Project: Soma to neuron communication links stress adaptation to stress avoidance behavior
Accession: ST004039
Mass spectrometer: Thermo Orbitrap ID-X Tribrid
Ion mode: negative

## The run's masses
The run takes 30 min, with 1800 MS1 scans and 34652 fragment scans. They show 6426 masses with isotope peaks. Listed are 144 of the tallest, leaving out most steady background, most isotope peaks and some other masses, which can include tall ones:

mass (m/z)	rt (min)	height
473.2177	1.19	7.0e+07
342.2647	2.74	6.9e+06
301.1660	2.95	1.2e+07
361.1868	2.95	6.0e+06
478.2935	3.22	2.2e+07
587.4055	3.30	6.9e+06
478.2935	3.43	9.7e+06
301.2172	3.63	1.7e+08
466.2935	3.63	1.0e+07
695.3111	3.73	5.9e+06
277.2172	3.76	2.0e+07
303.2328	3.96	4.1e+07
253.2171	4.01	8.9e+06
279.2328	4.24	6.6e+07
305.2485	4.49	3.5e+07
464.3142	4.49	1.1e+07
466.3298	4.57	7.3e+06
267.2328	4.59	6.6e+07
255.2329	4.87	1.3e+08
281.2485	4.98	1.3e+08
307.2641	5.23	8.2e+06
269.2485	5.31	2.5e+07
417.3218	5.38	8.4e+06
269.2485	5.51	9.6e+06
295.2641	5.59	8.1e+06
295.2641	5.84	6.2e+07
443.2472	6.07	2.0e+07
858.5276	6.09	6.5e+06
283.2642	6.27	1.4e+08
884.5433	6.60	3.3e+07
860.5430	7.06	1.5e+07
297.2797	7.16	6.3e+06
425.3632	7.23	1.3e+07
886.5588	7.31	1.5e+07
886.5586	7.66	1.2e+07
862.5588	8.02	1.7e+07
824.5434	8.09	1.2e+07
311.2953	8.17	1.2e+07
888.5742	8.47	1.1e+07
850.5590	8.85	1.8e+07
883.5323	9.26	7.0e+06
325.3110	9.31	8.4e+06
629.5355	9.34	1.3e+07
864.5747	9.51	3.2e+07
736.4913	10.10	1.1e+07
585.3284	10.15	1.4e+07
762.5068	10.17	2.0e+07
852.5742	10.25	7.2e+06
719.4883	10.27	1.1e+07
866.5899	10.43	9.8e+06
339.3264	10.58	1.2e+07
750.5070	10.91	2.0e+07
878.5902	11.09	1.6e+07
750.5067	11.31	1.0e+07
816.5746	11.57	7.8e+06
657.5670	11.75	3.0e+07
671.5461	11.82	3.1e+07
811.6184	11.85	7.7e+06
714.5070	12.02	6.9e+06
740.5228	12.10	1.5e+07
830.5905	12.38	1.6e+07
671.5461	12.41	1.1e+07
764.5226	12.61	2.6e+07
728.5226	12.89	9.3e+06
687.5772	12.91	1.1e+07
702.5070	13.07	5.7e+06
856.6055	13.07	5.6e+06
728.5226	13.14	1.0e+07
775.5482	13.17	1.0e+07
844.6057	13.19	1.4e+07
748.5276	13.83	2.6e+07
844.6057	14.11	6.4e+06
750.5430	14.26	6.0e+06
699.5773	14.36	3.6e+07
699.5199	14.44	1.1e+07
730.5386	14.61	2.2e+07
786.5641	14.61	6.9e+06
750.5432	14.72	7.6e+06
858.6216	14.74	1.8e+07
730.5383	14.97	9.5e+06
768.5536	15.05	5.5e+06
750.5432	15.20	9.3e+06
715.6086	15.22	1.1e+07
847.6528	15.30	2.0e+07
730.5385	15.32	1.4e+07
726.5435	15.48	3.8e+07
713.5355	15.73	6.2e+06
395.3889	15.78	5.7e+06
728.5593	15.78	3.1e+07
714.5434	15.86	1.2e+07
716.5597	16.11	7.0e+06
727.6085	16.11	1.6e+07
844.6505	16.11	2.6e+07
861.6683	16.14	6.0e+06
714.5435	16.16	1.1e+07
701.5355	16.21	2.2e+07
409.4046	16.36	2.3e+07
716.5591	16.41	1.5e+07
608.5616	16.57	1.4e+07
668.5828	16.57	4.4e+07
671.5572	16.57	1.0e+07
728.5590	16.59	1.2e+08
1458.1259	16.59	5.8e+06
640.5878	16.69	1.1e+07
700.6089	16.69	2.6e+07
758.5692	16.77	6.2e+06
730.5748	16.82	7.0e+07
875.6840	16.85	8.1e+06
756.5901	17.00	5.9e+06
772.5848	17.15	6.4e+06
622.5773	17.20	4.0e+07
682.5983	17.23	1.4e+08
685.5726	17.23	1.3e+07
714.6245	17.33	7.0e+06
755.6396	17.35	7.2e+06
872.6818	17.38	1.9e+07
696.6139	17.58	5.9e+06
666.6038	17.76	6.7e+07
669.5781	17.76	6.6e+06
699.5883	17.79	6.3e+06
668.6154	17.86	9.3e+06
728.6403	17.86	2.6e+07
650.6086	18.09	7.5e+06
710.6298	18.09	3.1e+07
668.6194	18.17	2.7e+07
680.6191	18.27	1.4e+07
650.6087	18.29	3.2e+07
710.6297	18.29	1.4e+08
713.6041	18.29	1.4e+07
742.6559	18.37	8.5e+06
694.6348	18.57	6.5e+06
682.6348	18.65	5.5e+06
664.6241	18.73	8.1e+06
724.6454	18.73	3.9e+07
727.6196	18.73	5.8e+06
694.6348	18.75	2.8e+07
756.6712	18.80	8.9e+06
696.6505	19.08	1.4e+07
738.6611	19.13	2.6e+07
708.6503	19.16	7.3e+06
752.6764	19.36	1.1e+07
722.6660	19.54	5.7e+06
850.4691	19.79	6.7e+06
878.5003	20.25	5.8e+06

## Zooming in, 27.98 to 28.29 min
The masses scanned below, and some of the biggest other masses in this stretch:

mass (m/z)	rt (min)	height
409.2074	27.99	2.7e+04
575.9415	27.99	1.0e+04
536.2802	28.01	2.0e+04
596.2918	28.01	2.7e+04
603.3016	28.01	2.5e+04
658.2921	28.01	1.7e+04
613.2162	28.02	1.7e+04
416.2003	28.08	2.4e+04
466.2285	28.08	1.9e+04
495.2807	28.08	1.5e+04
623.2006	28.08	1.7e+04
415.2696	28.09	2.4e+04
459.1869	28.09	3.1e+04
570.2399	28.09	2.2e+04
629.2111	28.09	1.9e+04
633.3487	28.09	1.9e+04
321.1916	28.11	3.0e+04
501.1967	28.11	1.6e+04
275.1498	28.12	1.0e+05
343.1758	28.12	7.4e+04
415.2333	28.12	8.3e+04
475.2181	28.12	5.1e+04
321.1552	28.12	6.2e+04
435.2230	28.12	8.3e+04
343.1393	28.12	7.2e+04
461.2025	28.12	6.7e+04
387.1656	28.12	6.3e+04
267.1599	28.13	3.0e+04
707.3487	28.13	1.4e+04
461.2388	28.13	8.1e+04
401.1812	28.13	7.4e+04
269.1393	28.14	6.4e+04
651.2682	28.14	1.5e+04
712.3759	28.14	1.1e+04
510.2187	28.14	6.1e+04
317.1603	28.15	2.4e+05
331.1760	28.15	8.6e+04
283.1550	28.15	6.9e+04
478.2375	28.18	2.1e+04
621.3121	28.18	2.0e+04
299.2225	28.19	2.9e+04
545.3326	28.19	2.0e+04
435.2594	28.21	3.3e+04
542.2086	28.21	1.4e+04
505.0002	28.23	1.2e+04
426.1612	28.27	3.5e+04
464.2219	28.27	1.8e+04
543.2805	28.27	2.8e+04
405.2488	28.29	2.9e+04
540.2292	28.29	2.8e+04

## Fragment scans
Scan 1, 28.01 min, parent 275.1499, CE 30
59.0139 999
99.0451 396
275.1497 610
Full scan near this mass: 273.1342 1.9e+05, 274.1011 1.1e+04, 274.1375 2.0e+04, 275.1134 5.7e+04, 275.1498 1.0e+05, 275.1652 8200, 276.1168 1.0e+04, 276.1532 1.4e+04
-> The ion is C13H23O6-. (p = 0.99).
Annotated peaks: 59.0139 = C2H3O2-; 99.0451 = C5H7O2-; 275.1497 = C13H23O6- (precursor)

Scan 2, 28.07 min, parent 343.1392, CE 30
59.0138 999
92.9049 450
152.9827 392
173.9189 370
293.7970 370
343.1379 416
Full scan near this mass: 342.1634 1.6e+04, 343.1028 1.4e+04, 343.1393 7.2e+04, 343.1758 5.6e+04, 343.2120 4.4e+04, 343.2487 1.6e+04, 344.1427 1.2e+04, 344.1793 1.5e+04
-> Ion formula probably C16H23O8-. (p = 0.64) The spectrum may be mixed.
Annotated peaks: 59.0138 = C2H3O2-; 343.1379 = C16H23O8- (precursor)

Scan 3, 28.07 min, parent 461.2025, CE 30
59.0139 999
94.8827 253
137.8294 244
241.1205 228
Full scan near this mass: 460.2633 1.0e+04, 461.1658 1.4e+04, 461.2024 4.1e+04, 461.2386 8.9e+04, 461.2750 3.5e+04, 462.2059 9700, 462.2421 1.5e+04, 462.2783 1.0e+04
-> Ion formula probably C21H33O11-. This scan alone may not settle the call. (p = 0.89) The spectrum may be mixed.
Annotated peaks: 59.0139 = C2H3O2-

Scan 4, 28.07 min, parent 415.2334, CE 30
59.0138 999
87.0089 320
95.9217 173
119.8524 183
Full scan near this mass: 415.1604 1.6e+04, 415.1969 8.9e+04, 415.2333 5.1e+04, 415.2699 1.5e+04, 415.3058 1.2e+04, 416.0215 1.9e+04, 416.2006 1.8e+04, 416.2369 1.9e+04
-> Ion formula probably C21H35O8-. (p = 0.74) The spectrum may be mixed.
Annotated peaks: 59.0138 = C2H3O2-; 87.0089 = C3H3O3-

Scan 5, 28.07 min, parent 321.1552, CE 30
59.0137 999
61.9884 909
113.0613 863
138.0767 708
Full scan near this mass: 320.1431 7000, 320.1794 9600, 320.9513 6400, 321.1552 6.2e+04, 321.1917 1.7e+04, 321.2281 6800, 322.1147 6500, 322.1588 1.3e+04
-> Ion formula probably C14H25O8-. (p = 0.54).
Annotated peaks: 59.0137 = C2H3O2-; 113.0613 = C6H9O2-

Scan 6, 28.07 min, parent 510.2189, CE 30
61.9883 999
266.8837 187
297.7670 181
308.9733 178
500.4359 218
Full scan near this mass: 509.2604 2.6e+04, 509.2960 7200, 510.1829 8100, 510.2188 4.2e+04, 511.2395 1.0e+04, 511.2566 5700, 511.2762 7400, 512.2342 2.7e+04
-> Formula candidates: C21H36NO13-, score 0.10.

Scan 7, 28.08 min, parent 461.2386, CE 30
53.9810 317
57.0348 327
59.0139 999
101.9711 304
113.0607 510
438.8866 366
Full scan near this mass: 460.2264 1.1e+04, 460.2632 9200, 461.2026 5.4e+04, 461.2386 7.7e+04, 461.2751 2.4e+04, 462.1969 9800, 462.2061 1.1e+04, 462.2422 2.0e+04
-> Ion formula probably C22H37O10-. This scan alone may not settle the call. (p = 0.88) The spectrum may be mixed.
Annotated peaks: 57.0348 = C3H5O-; 59.0139 = C2H3O2-; 113.0607 = C6H9O2-

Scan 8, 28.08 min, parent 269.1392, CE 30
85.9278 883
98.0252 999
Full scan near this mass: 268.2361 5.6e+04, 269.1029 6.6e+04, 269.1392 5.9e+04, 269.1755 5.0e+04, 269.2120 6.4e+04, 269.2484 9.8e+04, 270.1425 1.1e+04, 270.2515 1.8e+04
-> Ion formula probably C14H21O5-. This scan alone may not settle the call. The spectrum may be mixed.

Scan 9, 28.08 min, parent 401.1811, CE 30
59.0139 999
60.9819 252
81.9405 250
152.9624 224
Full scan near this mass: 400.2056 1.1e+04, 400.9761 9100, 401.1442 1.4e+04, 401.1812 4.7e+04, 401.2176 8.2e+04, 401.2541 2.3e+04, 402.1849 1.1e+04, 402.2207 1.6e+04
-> Ion formula probably C19H29O9-. (p = 0.68) The spectrum may be mixed.
Annotated peaks: 59.0139 = C2H3O2-

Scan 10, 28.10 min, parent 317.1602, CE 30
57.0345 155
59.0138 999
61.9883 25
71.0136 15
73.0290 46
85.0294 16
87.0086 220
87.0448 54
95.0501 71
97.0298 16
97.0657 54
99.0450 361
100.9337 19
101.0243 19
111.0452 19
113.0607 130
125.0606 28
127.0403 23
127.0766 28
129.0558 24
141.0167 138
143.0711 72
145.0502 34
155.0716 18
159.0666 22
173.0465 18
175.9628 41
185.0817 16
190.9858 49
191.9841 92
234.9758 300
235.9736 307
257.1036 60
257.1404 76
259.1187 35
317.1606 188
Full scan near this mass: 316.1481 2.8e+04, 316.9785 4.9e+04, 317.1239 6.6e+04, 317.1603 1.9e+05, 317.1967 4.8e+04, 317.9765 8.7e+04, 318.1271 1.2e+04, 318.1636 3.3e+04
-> Ion formula probably C15H25O7-. (p = 0.84).
Annotated peaks: 57.0345 = C3H5O-; 59.0138 = C2H3O2-; 73.0290 = C3H5O2-; 87.0086 = C3H3O3-; 87.0448 = C4H7O2-; 95.0501 = C6H7O-; 97.0657 = C6H9O-; 99.0450 = C5H7O2-; 113.0607 = C6H9O2-; 143.0711 = C7H11O3-; 257.1036 = C12H17O6- (C3H8O lost); 317.1606 = C15H25O7- (precursor)

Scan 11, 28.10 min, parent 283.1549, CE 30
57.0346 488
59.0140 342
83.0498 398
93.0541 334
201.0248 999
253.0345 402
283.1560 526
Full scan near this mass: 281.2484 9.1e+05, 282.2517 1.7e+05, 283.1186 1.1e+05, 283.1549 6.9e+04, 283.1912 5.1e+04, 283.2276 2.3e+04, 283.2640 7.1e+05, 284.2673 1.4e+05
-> Ion formula probably C15H23O5-. This scan alone may not settle the call. The spectrum may be mixed.

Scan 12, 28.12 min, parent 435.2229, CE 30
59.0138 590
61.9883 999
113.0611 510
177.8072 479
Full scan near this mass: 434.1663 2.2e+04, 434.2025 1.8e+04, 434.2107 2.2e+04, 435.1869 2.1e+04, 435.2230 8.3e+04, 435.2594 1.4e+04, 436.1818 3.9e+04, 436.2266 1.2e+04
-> Ion formula probably C20H35O10-. This scan alone may not settle the call. Some main peaks are unassigned, so the spectrum may be mixed.

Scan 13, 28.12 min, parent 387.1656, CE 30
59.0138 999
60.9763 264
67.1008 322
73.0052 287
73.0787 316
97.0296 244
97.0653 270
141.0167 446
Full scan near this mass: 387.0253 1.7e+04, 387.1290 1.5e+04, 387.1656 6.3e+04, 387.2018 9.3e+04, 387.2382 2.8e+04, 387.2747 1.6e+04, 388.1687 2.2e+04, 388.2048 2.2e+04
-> Ion formula probably C18H27O9-. This scan alone may not settle the call. The spectrum may be mixed.

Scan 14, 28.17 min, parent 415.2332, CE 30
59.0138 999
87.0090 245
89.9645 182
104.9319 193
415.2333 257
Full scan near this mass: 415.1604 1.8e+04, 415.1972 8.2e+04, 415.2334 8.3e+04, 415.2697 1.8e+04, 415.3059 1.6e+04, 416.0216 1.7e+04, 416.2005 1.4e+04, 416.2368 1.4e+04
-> The ion is C21H35O8-. (p = 0.92).
Annotated peaks: 59.0138 = C2H3O2-; 87.0090 = C3H3O3-; 415.2333 = C21H35O8- (precursor)

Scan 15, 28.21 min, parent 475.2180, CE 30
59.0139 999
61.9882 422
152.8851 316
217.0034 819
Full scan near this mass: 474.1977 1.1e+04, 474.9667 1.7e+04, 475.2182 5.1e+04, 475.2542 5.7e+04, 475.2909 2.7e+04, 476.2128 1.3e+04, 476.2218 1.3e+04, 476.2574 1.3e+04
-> Ion formula probably C22H35O11-. Another ion of the same compound would help confirm this. Some main peaks are unassigned, so the spectrum may be mixed. The spectrum may be mixed.

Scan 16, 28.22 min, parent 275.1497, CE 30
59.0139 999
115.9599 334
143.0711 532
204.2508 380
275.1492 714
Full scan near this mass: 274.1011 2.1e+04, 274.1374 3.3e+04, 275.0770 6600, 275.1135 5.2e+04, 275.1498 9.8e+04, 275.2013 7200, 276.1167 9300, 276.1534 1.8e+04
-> Ion formula probably C13H23O6-. (p = 0.90).
Annotated peaks: 59.0139 = C2H3O2-; 143.0711 = C7H11O3-; 275.1492 = C13H23O6- (precursor)

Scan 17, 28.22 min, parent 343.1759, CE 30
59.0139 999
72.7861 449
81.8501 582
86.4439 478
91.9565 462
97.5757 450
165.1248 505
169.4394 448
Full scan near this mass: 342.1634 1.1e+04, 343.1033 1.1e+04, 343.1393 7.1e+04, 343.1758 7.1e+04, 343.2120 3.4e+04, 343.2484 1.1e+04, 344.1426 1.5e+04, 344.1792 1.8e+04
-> Ion formula probably C17H27O7-. Some main peaks are unassigned, so the spectrum may be mixed. The spectrum may be mixed.

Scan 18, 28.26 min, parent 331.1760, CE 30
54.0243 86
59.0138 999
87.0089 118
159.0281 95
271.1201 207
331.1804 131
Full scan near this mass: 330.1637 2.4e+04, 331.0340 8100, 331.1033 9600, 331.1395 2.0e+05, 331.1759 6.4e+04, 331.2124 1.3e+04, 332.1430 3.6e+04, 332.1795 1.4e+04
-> The ion is C16H27O7-. (p = 0.98).
Annotated peaks: 59.0138 = C2H3O2-; 87.0089 = C3H3O3-

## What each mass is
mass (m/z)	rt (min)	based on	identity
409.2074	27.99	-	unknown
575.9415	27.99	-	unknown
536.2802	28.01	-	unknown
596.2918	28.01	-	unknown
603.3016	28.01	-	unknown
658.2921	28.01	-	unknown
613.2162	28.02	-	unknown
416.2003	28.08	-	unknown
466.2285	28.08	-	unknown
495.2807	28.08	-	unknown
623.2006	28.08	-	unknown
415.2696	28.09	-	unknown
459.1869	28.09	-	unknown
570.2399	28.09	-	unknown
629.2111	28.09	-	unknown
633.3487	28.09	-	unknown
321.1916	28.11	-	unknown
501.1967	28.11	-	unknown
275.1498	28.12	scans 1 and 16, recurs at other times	C13H23O6- (perhaps background, or a peak's tail)
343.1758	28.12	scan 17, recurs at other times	tentatively C17H27O7- (the spectrum may be mixed) (perhaps background, or a peak's tail)
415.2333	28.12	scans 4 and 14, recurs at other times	tentatively C21H35O8- (the spectrum may be mixed) (perhaps background, or a peak's tail)
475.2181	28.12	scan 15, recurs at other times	tentatively C22H35O11- (the spectrum may be mixed) (perhaps background, or a peak's tail)
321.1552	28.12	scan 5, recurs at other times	tentatively C14H25O8- (perhaps background, or a peak's tail)
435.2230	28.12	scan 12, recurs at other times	tentatively C20H35O10- (the spectrum may be mixed) (perhaps background, or a peak's tail)
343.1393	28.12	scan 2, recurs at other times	tentatively C16H23O8- (the spectrum may be mixed) (perhaps background, or a peak's tail)
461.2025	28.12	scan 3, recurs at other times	tentatively C21H33O11- (the spectrum may be mixed) (perhaps background, or a peak's tail)
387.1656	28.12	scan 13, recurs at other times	tentatively C18H27O9- (the spectrum may be mixed) (perhaps background, or a peak's tail)
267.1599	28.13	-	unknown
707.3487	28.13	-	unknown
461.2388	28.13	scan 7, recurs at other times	tentatively C22H37O10- (the spectrum may be mixed) (perhaps background, or a peak's tail)
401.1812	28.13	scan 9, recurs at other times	tentatively C19H29O9- (the spectrum may be mixed) (perhaps background, or a peak's tail)
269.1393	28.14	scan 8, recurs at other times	tentatively C14H21O5- (the spectrum may be mixed) (perhaps background, or a peak's tail)
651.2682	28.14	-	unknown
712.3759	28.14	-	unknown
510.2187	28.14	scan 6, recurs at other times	unknown (perhaps background, or a peak's tail)
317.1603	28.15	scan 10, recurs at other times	tentatively C15H25O7- (perhaps background, or a peak's tail)
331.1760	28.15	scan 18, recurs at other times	C16H27O7- (perhaps background, or a peak's tail)
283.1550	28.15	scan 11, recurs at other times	tentatively C15H23O5- (the spectrum may be mixed) (perhaps background, or a peak's tail)
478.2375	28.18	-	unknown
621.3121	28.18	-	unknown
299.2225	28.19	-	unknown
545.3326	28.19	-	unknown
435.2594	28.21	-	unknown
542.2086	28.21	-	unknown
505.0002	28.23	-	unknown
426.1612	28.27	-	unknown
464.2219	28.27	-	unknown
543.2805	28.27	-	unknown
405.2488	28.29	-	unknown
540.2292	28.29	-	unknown